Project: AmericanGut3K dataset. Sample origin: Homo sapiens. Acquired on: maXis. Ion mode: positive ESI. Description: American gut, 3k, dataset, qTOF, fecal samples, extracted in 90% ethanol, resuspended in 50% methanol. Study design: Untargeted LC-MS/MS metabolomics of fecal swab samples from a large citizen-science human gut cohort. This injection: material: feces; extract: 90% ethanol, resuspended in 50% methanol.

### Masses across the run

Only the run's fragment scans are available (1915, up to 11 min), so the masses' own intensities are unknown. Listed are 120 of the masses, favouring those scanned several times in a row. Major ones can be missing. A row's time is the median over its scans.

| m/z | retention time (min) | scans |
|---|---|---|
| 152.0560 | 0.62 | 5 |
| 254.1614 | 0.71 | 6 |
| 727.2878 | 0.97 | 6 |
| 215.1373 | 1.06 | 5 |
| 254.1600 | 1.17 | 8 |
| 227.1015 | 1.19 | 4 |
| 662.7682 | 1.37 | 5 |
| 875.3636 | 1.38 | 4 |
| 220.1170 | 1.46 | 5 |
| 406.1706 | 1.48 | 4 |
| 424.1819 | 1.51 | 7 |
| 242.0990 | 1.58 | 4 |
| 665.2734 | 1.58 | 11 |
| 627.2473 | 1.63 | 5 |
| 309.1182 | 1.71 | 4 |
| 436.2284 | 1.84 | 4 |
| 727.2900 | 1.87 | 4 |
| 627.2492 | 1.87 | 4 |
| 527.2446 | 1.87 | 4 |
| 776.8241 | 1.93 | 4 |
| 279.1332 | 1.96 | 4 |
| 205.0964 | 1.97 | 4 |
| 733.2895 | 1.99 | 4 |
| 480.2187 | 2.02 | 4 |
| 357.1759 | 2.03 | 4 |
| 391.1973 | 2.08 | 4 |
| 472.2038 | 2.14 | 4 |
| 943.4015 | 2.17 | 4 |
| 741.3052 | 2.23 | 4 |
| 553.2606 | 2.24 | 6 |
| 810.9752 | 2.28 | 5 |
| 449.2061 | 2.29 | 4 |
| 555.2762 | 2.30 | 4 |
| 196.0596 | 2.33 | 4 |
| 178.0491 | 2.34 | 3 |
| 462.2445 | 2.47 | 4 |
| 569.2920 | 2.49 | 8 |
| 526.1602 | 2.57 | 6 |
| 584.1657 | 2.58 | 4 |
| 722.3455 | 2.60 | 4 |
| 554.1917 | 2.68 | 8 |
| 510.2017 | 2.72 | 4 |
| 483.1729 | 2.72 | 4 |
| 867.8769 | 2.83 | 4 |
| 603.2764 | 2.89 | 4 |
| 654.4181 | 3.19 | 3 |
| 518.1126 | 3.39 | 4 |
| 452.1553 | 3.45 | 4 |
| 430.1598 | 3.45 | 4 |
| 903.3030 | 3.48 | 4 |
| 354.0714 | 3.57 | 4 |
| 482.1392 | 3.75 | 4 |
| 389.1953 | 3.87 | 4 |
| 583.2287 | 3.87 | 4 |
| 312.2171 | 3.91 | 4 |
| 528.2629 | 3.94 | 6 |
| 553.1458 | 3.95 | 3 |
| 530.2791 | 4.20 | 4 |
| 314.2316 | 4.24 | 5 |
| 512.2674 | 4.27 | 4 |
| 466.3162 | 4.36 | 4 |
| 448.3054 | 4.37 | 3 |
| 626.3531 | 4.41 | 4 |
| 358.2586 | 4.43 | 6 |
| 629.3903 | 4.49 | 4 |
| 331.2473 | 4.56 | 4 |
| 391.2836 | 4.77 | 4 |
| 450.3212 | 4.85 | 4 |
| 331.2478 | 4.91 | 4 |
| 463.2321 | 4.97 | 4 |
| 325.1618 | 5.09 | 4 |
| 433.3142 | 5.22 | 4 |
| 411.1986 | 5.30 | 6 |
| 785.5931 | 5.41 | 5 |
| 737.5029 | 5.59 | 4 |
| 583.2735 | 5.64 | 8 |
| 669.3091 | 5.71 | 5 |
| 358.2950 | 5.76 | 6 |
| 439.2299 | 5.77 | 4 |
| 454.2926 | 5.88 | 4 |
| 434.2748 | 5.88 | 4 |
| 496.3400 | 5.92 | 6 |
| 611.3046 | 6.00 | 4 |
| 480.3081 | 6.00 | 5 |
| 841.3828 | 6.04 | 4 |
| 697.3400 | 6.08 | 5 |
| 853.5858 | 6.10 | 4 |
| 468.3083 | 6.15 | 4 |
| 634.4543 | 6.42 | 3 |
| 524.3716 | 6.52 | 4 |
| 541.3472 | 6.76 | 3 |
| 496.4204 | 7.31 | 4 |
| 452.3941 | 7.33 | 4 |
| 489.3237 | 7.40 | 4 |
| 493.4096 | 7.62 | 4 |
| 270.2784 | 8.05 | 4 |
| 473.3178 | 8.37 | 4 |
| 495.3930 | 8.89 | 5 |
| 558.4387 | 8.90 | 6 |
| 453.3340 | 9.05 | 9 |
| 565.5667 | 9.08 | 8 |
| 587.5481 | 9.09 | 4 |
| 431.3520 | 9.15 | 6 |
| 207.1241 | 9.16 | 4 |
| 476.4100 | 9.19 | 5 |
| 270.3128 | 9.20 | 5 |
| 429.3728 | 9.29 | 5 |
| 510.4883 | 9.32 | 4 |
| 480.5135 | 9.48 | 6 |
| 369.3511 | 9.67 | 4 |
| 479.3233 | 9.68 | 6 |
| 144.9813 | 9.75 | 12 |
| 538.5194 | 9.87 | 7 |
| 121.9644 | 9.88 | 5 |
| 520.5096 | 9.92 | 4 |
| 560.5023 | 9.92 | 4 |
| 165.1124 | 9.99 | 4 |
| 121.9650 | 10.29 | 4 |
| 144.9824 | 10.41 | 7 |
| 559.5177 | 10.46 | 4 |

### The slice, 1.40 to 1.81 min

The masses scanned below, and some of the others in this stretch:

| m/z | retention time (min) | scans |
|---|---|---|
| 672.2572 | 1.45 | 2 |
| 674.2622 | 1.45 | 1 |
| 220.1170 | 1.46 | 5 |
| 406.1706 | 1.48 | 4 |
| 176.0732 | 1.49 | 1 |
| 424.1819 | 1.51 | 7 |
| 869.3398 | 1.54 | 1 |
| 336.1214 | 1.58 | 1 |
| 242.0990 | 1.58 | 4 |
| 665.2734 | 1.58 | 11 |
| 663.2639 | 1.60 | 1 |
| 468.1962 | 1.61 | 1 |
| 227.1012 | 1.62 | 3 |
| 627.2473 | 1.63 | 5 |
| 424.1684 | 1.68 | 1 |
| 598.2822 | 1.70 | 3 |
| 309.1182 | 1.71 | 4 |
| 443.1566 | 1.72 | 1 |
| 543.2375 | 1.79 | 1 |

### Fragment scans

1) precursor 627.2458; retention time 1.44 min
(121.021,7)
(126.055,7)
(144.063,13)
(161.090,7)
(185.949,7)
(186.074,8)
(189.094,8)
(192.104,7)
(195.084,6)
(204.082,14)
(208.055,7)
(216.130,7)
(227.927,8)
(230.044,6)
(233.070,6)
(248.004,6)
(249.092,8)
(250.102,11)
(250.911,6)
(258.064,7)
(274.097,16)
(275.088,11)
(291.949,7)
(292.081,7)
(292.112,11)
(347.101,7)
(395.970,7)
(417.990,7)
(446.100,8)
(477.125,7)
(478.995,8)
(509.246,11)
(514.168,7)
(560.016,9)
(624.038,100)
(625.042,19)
Low-mass fragments fit 161.090 C6H13N2O3+, 126.055 C6H8NO2+. No confident formula. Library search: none.

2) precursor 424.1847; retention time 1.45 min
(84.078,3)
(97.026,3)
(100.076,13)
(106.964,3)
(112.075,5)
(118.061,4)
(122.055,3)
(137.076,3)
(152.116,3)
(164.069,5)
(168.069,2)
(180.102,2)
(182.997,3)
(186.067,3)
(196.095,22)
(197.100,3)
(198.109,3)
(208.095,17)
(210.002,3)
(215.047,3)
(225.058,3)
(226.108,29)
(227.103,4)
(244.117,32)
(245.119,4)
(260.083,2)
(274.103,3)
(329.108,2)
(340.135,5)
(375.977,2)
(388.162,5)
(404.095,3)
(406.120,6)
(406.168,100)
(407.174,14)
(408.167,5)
Low-mass fragments fit 100.076 C5H10NO+. Candidate ion formulas, none certain: C16H31N3O8P+, score 0.14. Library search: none.

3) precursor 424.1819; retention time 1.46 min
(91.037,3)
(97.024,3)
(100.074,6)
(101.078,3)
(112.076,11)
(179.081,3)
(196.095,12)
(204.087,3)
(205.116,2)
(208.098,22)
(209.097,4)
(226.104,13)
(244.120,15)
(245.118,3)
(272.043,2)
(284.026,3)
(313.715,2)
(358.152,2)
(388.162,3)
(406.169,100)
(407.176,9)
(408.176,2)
Losses from the precursor: H2O to 406.169. Tentative composition C17H30NO11+. This ion alone may not settle the call. Estimated probability 0.69.

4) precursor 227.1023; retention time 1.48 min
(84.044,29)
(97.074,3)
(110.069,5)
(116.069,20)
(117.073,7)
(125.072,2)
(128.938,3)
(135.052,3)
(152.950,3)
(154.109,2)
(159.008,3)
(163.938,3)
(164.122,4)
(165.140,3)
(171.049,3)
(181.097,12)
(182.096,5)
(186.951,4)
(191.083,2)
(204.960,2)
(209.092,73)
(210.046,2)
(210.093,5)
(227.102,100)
Composition C10H15N2O4+; not identified further. A better scan would help confirm this.

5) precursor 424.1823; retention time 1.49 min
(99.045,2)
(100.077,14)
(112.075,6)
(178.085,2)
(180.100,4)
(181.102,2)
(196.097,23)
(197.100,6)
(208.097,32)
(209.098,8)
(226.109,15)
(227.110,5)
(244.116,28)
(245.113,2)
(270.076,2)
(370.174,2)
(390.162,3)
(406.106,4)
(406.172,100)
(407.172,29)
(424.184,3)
Losses from the precursor: C6H12O6 to 244.116, C12H20O10 to 100.077. Tentative composition C17H30NO11+. This ion alone may not settle the call.

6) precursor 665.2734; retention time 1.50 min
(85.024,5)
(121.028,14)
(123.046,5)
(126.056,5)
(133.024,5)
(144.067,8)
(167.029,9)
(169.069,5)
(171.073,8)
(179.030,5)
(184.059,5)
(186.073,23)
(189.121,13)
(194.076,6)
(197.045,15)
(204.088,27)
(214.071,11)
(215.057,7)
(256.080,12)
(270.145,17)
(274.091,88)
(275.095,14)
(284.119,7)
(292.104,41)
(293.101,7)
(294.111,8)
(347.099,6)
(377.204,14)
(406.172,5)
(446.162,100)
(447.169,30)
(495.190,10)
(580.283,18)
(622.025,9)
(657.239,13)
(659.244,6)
Candidate ion formulas, none certain: C28H45N2O16+, score 0.09. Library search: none.

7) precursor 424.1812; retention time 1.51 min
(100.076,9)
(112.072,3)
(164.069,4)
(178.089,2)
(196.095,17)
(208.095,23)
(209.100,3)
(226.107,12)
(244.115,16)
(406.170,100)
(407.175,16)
Losses from the precursor: H2O to 406.170, C6H12O6 to 244.115. Likely formula C17H29NO11 ([M+H]+, ion C17H30NO11+). Estimated probability 0.88. Class: Organooxygen compounds. A better scan would help confirm this.

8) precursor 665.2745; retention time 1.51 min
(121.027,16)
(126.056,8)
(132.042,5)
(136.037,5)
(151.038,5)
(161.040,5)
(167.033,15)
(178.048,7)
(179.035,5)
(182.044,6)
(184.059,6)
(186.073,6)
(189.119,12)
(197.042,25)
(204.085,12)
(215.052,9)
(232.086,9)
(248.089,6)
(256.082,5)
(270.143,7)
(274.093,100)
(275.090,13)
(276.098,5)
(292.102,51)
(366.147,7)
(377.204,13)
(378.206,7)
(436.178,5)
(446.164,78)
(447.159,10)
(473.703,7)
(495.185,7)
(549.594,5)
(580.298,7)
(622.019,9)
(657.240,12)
Candidate ion formulas, none certain: C28H45N2O16+, score 0.14. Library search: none.

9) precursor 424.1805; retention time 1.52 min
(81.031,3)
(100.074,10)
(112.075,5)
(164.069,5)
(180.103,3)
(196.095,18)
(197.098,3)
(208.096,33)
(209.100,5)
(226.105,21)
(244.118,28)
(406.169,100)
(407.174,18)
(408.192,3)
Losses from the precursor: H2O to 406.169, C6H12O6 to 244.118, C12H20O10 to 100.074. Likely formula C17H29NO11 ([M+H]+, ion C17H30NO11+). Estimated probability 0.85. Class: Organooxygen compounds. A better scan would help confirm this.

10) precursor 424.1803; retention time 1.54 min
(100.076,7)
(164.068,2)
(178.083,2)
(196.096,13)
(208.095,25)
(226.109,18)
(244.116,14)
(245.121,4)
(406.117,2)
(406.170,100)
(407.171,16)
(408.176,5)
Losses from the precursor: C6H12O6 to 244.116. Likely formula C17H29NO11 ([M+H]+, ion C17H30NO11+). Estimated probability 0.89. Class: Organooxygen compounds. A better scan would help confirm this.

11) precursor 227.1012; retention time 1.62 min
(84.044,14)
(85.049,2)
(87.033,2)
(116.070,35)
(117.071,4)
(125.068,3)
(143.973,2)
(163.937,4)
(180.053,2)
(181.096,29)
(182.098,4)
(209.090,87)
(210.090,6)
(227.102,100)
Losses from the precursor: H2O to 209.090. Assigned product ions: 209.090 C10H13N2O3+, 181.096 C9H13N2O2+, 116.070 C5H10NO2+. Likely formula C10H14N2O4 ([M+H]+, ion C10H15N2O4+). Estimated probability 0.80.

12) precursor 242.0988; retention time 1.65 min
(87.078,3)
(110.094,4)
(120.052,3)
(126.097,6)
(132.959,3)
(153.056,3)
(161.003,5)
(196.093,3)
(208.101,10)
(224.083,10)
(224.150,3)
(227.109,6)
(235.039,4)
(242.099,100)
Losses from the precursor: CH2O2 to 196.093. Composition C9H17NNaO5+; not identified further. This ion alone may not settle the call.

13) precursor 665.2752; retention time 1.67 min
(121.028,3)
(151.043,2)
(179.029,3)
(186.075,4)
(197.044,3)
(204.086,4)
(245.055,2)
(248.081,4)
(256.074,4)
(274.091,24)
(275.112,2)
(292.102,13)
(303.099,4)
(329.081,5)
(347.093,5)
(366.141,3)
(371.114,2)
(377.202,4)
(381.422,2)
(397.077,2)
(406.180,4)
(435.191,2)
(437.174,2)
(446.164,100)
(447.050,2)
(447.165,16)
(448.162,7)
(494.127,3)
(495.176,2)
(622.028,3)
Candidate ion formulas, none certain: C28H45N2O16+, score 0.18. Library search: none.

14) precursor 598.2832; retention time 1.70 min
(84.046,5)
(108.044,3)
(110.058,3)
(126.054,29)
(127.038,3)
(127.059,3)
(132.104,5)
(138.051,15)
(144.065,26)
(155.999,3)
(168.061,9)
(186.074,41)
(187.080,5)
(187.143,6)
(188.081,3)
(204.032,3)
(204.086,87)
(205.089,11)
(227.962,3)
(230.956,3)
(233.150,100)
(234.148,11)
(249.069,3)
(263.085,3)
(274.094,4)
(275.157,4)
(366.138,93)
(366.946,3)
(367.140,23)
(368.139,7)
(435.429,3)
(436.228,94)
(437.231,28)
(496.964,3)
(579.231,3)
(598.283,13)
Assigned product ions: 366.138 C14H24NO10+, 204.086 C8H14NO5+, 186.074 C8H12NO4+. Likely formula C24H43N3O14 ([M+H]+, ion C24H44N3O14+). Estimated probability 0.98.
Structure candidates for C24H43N3O14 [M+H]+, most likely first: CCC(C)C(NC(=O)C(N)C(C)OC1OC(CO)C(O)C(OC2OC(CO)C(O)C(O)C2O)C1NC(C)=O)C(=O)O (in silico): 11% | CC(=O)NC1C(OC(C)C(N)C(=O)NC(CC(C)C)C(=O)O)OC(CO)C(O)C1OC1OC(CO)C(O)C(O)C1O (in silico): 4% | not listed: 85%

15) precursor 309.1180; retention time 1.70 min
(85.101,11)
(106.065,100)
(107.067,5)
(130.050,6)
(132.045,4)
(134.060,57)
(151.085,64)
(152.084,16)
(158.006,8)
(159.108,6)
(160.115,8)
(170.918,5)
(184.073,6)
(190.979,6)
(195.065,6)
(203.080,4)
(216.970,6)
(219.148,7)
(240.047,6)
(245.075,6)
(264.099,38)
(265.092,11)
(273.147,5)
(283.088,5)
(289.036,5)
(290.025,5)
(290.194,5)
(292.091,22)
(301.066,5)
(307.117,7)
Losses from the precursor: NH3 to 292.091. Low-mass fragments fit 130.050 C5H8NO3+, 106.065 C7H8N+, 85.101 C6H13+. No confident formula. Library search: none.

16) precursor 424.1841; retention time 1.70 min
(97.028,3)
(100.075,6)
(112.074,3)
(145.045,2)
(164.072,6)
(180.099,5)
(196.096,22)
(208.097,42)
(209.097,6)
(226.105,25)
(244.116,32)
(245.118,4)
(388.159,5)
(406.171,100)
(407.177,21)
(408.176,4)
Fragments: 406.171 C17H28NO10+, 208.097 C11H14NO3+. Likely formula C17H29NO11 ([M+H]+, ion C17H30NO11+). Estimated probability 0.95. Class: Organooxygen compounds.

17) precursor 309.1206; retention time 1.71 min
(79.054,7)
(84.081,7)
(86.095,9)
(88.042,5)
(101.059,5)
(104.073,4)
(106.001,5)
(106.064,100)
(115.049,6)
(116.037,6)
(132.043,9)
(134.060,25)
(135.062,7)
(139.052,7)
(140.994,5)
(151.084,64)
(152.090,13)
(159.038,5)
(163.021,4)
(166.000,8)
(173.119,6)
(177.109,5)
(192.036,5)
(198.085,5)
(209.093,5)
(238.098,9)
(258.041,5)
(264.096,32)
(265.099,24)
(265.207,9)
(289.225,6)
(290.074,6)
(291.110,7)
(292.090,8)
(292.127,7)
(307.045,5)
Losses from the precursor: CH3NO to 264.096. Low-mass fragments fit 115.049 C4H7N2O2+, 106.064 C7H8N+, 86.095 C5H12N+, 84.081 C5H10N+, 79.054 C6H7+. Candidate ion formulas, none certain: C16H18N2NaO3+, score 0.09. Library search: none.

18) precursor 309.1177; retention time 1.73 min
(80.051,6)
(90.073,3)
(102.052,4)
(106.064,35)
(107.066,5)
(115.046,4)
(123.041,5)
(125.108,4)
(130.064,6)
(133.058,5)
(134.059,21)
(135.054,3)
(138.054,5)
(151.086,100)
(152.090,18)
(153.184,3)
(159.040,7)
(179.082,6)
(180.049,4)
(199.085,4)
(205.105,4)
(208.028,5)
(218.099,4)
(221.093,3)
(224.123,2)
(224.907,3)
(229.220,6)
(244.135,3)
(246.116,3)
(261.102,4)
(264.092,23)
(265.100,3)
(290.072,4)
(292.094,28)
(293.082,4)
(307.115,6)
Low-mass fragments fit 130.064 C9H8N+, 106.064 C7H8N+. No confident formula. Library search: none.

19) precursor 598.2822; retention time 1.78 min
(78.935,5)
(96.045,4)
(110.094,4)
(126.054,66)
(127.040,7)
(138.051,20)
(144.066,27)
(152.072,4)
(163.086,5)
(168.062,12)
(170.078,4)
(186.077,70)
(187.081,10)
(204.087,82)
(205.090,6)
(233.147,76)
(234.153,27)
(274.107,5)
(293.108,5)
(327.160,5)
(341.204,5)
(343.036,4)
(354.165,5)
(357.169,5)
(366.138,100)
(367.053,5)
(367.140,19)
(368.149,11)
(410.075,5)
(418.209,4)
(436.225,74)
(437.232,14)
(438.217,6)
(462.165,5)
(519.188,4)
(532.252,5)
Assigned product ions: 366.138 C14H24NO10+, 204.087 C8H14NO5+. Likely formula C24H43N3O14 ([M+H]+, ion C24H44N3O14+). Estimated probability 0.97. Class: Organooxygen compounds.
Structure candidates for C24H43N3O14 [M+H]+, most likely first: CCC(C)C(NC(=O)C(N)C(C)OC1OC(CO)C(O)C(OC2OC(CO)C(O)C(O)C2O)C1NC(C)=O)C(=O)O (in silico): 11% | CC(=O)NC1C(OC(C)C(N)C(=O)NC(CC(C)C)C(=O)O)OC(CO)C(O)C1OC1OC(CO)C(O)C(O)C1O (in silico): 4% | not listed: 85%

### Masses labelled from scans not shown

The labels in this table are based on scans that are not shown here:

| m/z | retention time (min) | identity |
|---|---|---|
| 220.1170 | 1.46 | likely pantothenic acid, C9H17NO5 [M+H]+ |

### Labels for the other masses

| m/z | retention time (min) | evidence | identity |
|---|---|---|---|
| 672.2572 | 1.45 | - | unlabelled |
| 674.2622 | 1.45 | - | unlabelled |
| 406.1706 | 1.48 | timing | probably [M+H-H2O]+ of the molecule that gives 424.1819 (C17H29NO11) |
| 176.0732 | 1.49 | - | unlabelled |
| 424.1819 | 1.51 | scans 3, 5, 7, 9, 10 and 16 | probably C17H29NO11 [M+H]+ |
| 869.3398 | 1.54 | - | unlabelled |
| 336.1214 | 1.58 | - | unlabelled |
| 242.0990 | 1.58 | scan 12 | probably C9H17NNaO5+ |
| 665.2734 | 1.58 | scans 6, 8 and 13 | unlabelled |
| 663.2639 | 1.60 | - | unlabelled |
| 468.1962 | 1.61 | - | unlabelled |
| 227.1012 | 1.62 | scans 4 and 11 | probably C10H14N2O4 [M+H]+ |
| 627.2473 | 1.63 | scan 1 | unlabelled |
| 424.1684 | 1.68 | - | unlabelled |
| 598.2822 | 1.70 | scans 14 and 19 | probably C24H43N3O14 [M+H]+ |
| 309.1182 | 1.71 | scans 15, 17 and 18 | unlabelled |
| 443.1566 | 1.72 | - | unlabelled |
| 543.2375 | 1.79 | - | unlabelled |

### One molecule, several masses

- At 1.51 min, 2 masses probably come from one molecule, C17H29NO11: 424.1819 [M+H]+ and 406.1706 [M+H-H2O]+.